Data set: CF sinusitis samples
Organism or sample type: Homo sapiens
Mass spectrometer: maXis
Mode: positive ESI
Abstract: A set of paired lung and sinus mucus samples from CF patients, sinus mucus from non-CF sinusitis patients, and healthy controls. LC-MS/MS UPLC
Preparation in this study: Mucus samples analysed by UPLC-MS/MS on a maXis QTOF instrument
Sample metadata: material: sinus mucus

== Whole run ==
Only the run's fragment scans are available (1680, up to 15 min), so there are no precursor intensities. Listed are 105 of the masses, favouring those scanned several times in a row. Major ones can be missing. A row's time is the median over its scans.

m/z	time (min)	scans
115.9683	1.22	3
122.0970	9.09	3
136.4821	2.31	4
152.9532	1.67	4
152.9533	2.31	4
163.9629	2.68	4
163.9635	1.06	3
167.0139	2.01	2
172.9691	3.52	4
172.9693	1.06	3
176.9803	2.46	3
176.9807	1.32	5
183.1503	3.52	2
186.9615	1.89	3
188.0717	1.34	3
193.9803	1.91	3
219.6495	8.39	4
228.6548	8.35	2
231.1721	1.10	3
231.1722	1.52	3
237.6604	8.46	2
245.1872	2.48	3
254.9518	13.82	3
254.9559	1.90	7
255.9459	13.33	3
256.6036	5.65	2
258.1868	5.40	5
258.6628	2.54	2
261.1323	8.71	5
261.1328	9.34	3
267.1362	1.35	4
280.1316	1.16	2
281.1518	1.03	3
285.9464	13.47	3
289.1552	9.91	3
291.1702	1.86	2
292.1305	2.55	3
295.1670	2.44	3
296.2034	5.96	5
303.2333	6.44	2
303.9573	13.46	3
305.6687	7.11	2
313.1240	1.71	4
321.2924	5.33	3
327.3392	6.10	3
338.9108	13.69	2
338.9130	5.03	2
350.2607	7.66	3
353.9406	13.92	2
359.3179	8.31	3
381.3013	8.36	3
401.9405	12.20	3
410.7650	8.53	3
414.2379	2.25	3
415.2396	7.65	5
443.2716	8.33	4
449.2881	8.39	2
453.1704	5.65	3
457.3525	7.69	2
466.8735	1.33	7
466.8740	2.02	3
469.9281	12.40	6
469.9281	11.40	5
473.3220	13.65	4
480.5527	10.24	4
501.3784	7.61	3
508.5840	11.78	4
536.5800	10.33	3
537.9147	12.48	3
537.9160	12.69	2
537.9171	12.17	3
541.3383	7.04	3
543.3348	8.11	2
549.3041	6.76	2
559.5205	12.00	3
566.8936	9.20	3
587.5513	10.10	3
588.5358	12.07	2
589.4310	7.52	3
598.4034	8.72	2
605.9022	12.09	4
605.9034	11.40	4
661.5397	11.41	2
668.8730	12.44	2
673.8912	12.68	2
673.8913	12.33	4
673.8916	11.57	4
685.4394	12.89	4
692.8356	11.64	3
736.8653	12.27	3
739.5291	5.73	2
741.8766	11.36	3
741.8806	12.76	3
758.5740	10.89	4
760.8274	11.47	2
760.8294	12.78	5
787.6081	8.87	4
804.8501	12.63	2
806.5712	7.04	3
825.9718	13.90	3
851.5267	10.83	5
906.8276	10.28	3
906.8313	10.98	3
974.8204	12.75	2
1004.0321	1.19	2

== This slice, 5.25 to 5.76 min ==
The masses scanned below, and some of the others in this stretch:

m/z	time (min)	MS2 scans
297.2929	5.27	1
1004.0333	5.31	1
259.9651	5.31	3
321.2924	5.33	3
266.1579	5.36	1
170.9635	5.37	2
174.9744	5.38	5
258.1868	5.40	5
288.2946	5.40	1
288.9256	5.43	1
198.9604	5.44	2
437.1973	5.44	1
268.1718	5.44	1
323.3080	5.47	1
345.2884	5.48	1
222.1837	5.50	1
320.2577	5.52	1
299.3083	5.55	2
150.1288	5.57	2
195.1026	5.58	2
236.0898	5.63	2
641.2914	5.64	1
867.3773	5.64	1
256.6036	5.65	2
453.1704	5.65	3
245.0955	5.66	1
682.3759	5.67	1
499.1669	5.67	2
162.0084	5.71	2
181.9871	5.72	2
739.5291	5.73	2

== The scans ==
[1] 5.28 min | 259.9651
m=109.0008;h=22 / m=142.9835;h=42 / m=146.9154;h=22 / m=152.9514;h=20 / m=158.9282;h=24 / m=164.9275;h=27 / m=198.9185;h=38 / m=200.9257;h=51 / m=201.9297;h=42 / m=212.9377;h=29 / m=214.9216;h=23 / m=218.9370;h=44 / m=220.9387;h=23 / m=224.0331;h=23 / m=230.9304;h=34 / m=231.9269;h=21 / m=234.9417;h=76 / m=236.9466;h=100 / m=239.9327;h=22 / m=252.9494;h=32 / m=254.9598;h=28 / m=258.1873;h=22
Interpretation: Likely inorganic or metal-containing ion. Confidence 0.65.

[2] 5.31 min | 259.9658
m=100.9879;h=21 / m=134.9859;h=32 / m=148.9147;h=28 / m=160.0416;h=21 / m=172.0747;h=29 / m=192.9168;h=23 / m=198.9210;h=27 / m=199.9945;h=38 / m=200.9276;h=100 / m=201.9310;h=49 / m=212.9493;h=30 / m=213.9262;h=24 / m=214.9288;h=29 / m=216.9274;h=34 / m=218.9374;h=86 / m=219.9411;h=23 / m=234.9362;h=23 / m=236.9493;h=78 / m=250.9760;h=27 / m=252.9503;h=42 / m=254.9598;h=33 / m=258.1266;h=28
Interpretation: Likely inorganic or metal-containing ion. Confidence 0.65.

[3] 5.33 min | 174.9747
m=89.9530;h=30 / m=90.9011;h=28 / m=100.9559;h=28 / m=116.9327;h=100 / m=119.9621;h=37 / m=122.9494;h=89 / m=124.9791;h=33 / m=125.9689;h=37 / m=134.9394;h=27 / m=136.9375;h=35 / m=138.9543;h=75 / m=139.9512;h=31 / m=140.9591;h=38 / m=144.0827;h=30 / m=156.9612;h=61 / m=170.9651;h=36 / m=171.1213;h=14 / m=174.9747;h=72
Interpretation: Likely inorganic or metal-containing ion. Confidence 0.65.

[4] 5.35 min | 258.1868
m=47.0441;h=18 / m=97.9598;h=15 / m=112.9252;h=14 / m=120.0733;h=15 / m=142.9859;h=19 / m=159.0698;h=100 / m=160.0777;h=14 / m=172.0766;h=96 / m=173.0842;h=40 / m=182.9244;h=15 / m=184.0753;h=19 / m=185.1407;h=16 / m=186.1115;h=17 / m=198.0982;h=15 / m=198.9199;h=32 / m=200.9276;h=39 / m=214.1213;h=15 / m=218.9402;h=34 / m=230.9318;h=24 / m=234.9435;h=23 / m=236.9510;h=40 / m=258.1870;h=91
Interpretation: Best ion formula, uncertain: C17H24NO+. Much of the strong signal is not assigned to this ion.

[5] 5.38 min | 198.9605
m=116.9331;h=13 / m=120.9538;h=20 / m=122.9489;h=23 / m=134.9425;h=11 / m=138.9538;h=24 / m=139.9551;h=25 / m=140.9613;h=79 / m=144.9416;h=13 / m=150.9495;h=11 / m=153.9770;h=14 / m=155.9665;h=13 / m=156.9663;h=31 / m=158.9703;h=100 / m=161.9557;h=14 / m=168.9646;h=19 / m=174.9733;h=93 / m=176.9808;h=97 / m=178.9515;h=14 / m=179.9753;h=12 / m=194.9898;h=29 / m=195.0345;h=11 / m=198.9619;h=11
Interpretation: Likely inorganic or metal-containing ion. Confidence 0.80.

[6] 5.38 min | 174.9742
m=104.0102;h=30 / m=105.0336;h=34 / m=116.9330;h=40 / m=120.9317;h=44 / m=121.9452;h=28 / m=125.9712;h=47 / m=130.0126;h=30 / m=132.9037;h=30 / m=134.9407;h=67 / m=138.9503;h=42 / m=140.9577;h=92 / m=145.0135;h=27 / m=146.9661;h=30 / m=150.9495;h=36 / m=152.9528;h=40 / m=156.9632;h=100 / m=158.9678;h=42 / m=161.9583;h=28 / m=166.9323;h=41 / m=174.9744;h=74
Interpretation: Likely inorganic or metal-containing ion. Confidence 0.65.

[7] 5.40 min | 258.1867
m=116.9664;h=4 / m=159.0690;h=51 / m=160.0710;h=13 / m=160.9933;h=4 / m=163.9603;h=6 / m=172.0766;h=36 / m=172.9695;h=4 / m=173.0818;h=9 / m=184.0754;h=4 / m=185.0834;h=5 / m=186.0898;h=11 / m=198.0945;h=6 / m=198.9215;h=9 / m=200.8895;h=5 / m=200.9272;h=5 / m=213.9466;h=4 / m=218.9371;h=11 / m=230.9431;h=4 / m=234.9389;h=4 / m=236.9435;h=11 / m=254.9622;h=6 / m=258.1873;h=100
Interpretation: Ion C17H24NO+, likely [M+H]+ of C17H23NO; structure open.

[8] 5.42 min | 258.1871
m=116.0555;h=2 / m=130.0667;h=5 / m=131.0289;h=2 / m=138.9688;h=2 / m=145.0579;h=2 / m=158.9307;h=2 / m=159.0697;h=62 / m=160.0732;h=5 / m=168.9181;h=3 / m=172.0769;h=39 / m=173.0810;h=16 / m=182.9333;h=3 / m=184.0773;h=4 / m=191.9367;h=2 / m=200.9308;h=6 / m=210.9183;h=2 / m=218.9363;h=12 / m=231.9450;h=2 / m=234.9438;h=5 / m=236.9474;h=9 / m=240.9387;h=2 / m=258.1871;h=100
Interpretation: Ion C17H24NO+, likely [M+H]+ of C17H23NO; structure open. Confidence 0.92. Class: Quinolines and derivatives.
Ranked candidates for C17H23NO [M+H]+: 29% 2-n-octyl-4-hydroxyquinoline, CCCCCCCCc1cc(=O)c2ccccc2[nH]1; 17% 2-(4-methylheptyl)-1H-quinolin-4-one, CCCC(C)CCCc1cc(=O)c2ccccc2[nH]1; 12% 2-(5-methylheptyl)-1H-quinolin-4-one, CCC(C)CCCCc1cc(=O)c2ccccc2[nH]1; 5% 2-(6-methylheptyl)-1H-quinolin-4-one, CC(C)CCCCCc1cc(=O)c2ccccc2[nH]1; 37% none of these
Annotated peaks: 130.0667 C9H8N+; 159.0697 C10H9NO+•; 172.0769 C11H10NO+; 258.1871 C17H24NO+ precursor

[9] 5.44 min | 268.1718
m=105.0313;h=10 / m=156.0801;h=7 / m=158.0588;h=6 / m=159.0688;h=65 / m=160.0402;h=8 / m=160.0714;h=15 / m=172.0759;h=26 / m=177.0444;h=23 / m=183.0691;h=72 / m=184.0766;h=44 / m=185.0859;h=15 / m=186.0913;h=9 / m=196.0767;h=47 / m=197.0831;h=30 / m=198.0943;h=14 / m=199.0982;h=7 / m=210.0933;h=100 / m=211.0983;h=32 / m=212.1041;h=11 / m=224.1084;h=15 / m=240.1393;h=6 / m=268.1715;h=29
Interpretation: Formula candidates: C18H22NO+, score 0.92. The first would be C18H21NO as [M+H]+. If C18H22NO+: assigned ions: 240.1393 C16H18NO+, 224.1084 C15H14NO+, 210.0933 C14H12NO+, 196.0767 C13H10NO+, 186.0913 C12H12NO+, 184.0766 C12H10NO+, 172.0759 C11H10NO+. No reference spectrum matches.

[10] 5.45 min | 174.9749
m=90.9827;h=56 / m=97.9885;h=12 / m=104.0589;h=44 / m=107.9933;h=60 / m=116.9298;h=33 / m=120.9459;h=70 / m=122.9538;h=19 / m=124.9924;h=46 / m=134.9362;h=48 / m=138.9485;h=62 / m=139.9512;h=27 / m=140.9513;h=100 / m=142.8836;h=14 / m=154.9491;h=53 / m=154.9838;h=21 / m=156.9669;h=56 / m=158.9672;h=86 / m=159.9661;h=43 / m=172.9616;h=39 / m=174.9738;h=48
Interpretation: Likely inorganic or metal-containing ion. Confidence 0.65.

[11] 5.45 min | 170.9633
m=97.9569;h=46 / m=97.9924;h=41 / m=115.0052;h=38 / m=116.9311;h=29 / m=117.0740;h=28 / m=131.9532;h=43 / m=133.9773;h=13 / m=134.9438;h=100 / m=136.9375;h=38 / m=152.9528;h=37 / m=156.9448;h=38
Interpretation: Likely inorganic or metal-containing ion. Confidence 0.65.

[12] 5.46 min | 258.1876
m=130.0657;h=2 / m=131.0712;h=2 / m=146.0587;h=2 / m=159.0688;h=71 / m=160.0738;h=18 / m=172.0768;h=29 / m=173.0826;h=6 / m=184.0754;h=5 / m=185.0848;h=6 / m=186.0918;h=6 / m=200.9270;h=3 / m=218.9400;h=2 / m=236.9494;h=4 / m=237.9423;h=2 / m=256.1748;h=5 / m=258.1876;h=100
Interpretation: Ion C17H24NO+, likely [M+H]+ of C17H23NO; structure open. This scan alone may not settle the call. Confidence 0.86.
Ranked candidates for C17H23NO [M+H]+: 24% 2-n-octyl-4-hydroxyquinoline, CCCCCCCCc1cc(=O)c2ccccc2[nH]1; 14% 2-(4-methylheptyl)-1H-quinolin-4-one, CCCC(C)CCCc1cc(=O)c2ccccc2[nH]1; 10% 2-(5-methylheptyl)-1H-quinolin-4-one, CCC(C)CCCCc1cc(=O)c2ccccc2[nH]1; 4% 2-(6-methylheptyl)-1H-quinolin-4-one, CC(C)CCCCCc1cc(=O)c2ccccc2[nH]1; 48% none of these
Annotated peaks: 159.0688 C10H9NO+•; 172.0768 C11H10NO+; 186.0918 C12H12NO+; 258.1876 C17H24NO+ precursor

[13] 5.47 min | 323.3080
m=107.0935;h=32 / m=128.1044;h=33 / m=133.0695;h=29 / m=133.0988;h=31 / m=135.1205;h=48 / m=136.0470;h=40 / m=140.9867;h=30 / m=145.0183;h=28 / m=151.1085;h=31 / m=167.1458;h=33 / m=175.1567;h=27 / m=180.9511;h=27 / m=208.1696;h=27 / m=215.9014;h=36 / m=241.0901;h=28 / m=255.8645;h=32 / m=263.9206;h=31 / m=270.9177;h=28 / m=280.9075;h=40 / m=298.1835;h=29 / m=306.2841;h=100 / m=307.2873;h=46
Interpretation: Best ion formula, uncertain: C20H39N2O+. Much of the strong signal is not assigned to this ion.

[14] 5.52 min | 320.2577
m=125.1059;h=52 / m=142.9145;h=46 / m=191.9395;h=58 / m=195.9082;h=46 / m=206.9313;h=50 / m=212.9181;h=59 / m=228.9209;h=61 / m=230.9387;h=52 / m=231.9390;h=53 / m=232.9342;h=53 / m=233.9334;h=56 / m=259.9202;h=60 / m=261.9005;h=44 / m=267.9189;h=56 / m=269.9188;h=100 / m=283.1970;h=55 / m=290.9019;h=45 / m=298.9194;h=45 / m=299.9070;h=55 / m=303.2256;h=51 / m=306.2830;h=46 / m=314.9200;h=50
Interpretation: Best ion formula, uncertain: C18H35NNaO2+. Another ion of the same compound would help confirm this. Much of the strong signal is not assigned to this ion.

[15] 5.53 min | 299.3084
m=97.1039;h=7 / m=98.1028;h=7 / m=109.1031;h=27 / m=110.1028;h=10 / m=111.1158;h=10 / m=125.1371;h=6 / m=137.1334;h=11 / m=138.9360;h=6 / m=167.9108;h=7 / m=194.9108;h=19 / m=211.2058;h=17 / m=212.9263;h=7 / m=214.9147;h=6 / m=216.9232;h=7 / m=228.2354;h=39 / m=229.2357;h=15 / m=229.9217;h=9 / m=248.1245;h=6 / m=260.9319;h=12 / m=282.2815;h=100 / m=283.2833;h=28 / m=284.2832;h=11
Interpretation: [M+H]+ of C18H38N2O; a weak lead is N-(4-aminobutyl)tetradecanamide, CCCCCCCCCCCCCC(=O)NCCCCN or something close to it. Much of the strong signal is not assigned to this ion.

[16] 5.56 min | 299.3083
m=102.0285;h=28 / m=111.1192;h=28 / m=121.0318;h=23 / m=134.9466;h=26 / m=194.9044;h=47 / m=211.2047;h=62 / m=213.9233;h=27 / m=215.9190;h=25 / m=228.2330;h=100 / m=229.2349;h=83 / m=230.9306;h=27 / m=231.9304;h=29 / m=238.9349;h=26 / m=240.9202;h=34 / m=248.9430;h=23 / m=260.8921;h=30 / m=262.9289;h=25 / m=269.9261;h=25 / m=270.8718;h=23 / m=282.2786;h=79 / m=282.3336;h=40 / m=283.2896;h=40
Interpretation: Best ion formula, uncertain: C18H39N2O+. Much of the strong signal is not assigned to this ion.

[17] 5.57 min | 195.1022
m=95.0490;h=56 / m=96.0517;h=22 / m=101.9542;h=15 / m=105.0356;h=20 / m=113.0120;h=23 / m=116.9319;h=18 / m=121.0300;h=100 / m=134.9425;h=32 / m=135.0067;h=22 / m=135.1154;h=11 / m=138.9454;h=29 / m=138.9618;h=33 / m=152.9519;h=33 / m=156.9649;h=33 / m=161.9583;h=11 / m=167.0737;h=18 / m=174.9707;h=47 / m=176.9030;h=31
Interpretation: Best ion formula, uncertain: C11H15O3+. This scan alone may not settle the call. Much of the strong signal is not assigned to this ion.

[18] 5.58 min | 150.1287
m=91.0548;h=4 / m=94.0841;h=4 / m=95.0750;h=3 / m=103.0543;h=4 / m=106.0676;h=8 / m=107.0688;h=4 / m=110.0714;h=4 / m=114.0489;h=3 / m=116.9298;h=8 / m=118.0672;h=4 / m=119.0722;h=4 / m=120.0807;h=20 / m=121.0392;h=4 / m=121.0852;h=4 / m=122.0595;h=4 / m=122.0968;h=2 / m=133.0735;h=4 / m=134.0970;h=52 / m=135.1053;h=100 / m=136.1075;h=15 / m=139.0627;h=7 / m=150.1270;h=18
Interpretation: Formula candidates: C10H16N+, score 0.58. The first would be C10H15N as [M+H]+. If C10H16N+: assigned ions: 134.0970 C9H12N+, 120.0807 C8H10N+, 91.0548 C7H7+. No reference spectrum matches.

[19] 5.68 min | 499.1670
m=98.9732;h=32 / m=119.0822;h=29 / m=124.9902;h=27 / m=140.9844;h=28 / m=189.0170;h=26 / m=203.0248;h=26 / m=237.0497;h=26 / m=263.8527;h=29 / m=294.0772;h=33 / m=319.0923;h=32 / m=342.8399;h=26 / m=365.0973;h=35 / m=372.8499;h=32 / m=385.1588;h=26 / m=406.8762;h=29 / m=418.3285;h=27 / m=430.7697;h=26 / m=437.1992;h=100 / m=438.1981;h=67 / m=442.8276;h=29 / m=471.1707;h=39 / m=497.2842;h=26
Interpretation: Precursor loses CO to 471.1707. Formula: undetermined. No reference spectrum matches.

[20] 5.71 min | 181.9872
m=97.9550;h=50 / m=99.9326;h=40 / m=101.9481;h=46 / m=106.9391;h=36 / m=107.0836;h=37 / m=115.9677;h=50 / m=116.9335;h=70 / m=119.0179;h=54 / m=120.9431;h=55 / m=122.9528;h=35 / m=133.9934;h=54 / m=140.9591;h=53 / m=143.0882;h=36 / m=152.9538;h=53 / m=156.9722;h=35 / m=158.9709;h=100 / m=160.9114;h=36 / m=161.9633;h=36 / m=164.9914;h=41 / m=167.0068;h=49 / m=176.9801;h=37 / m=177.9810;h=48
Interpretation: Likely inorganic or metal-containing ion. Confidence 0.65.

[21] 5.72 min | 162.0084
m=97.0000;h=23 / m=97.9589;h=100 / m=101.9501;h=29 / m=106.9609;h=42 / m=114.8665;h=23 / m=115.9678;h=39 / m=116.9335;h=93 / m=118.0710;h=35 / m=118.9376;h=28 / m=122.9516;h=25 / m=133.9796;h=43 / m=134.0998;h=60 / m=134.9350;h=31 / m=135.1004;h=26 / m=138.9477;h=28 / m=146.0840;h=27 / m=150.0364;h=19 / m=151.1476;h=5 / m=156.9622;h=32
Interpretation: Likely inorganic or metal-containing ion. Confidence 0.65.

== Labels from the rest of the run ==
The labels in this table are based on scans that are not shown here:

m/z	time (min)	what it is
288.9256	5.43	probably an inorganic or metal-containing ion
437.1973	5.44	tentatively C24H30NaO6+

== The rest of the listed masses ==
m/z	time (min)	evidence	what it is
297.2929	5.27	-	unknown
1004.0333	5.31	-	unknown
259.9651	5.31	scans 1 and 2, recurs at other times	probably an inorganic or metal-containing ion (perhaps background, or a peak's tail)
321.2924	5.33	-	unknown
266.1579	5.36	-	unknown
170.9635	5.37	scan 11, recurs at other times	probably an inorganic or metal-containing ion (perhaps background, or a peak's tail)
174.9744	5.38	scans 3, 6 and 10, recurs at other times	probably an inorganic or metal-containing ion (perhaps background, or a peak's tail)
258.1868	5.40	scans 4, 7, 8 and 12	probably C17H23NO [M+H]+
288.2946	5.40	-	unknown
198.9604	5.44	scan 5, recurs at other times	probably an inorganic or metal-containing ion (perhaps background, or a peak's tail)
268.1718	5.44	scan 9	unknown
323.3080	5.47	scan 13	tentatively C20H39N2O+ (the spectrum may be mixed)
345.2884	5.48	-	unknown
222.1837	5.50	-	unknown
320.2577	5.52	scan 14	tentatively C18H35NNaO2+ (the spectrum may be mixed)
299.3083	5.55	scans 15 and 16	tentatively N-(4-aminobutyl)tetradecanamide or an isomer, C18H38N2O [M+H]+ (the spectrum may be mixed)
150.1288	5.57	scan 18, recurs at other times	unknown (perhaps background, or a peak's tail)
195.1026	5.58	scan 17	tentatively C11H15O3+ (the spectrum may be mixed)
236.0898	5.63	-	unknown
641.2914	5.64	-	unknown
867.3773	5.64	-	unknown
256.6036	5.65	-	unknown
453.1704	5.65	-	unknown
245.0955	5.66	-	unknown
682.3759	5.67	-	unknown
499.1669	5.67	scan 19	unknown
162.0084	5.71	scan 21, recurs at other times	probably an inorganic or metal-containing ion (perhaps background, or a peak's tail)
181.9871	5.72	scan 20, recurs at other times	probably an inorganic or metal-containing ion (perhaps background, or a peak's tail)
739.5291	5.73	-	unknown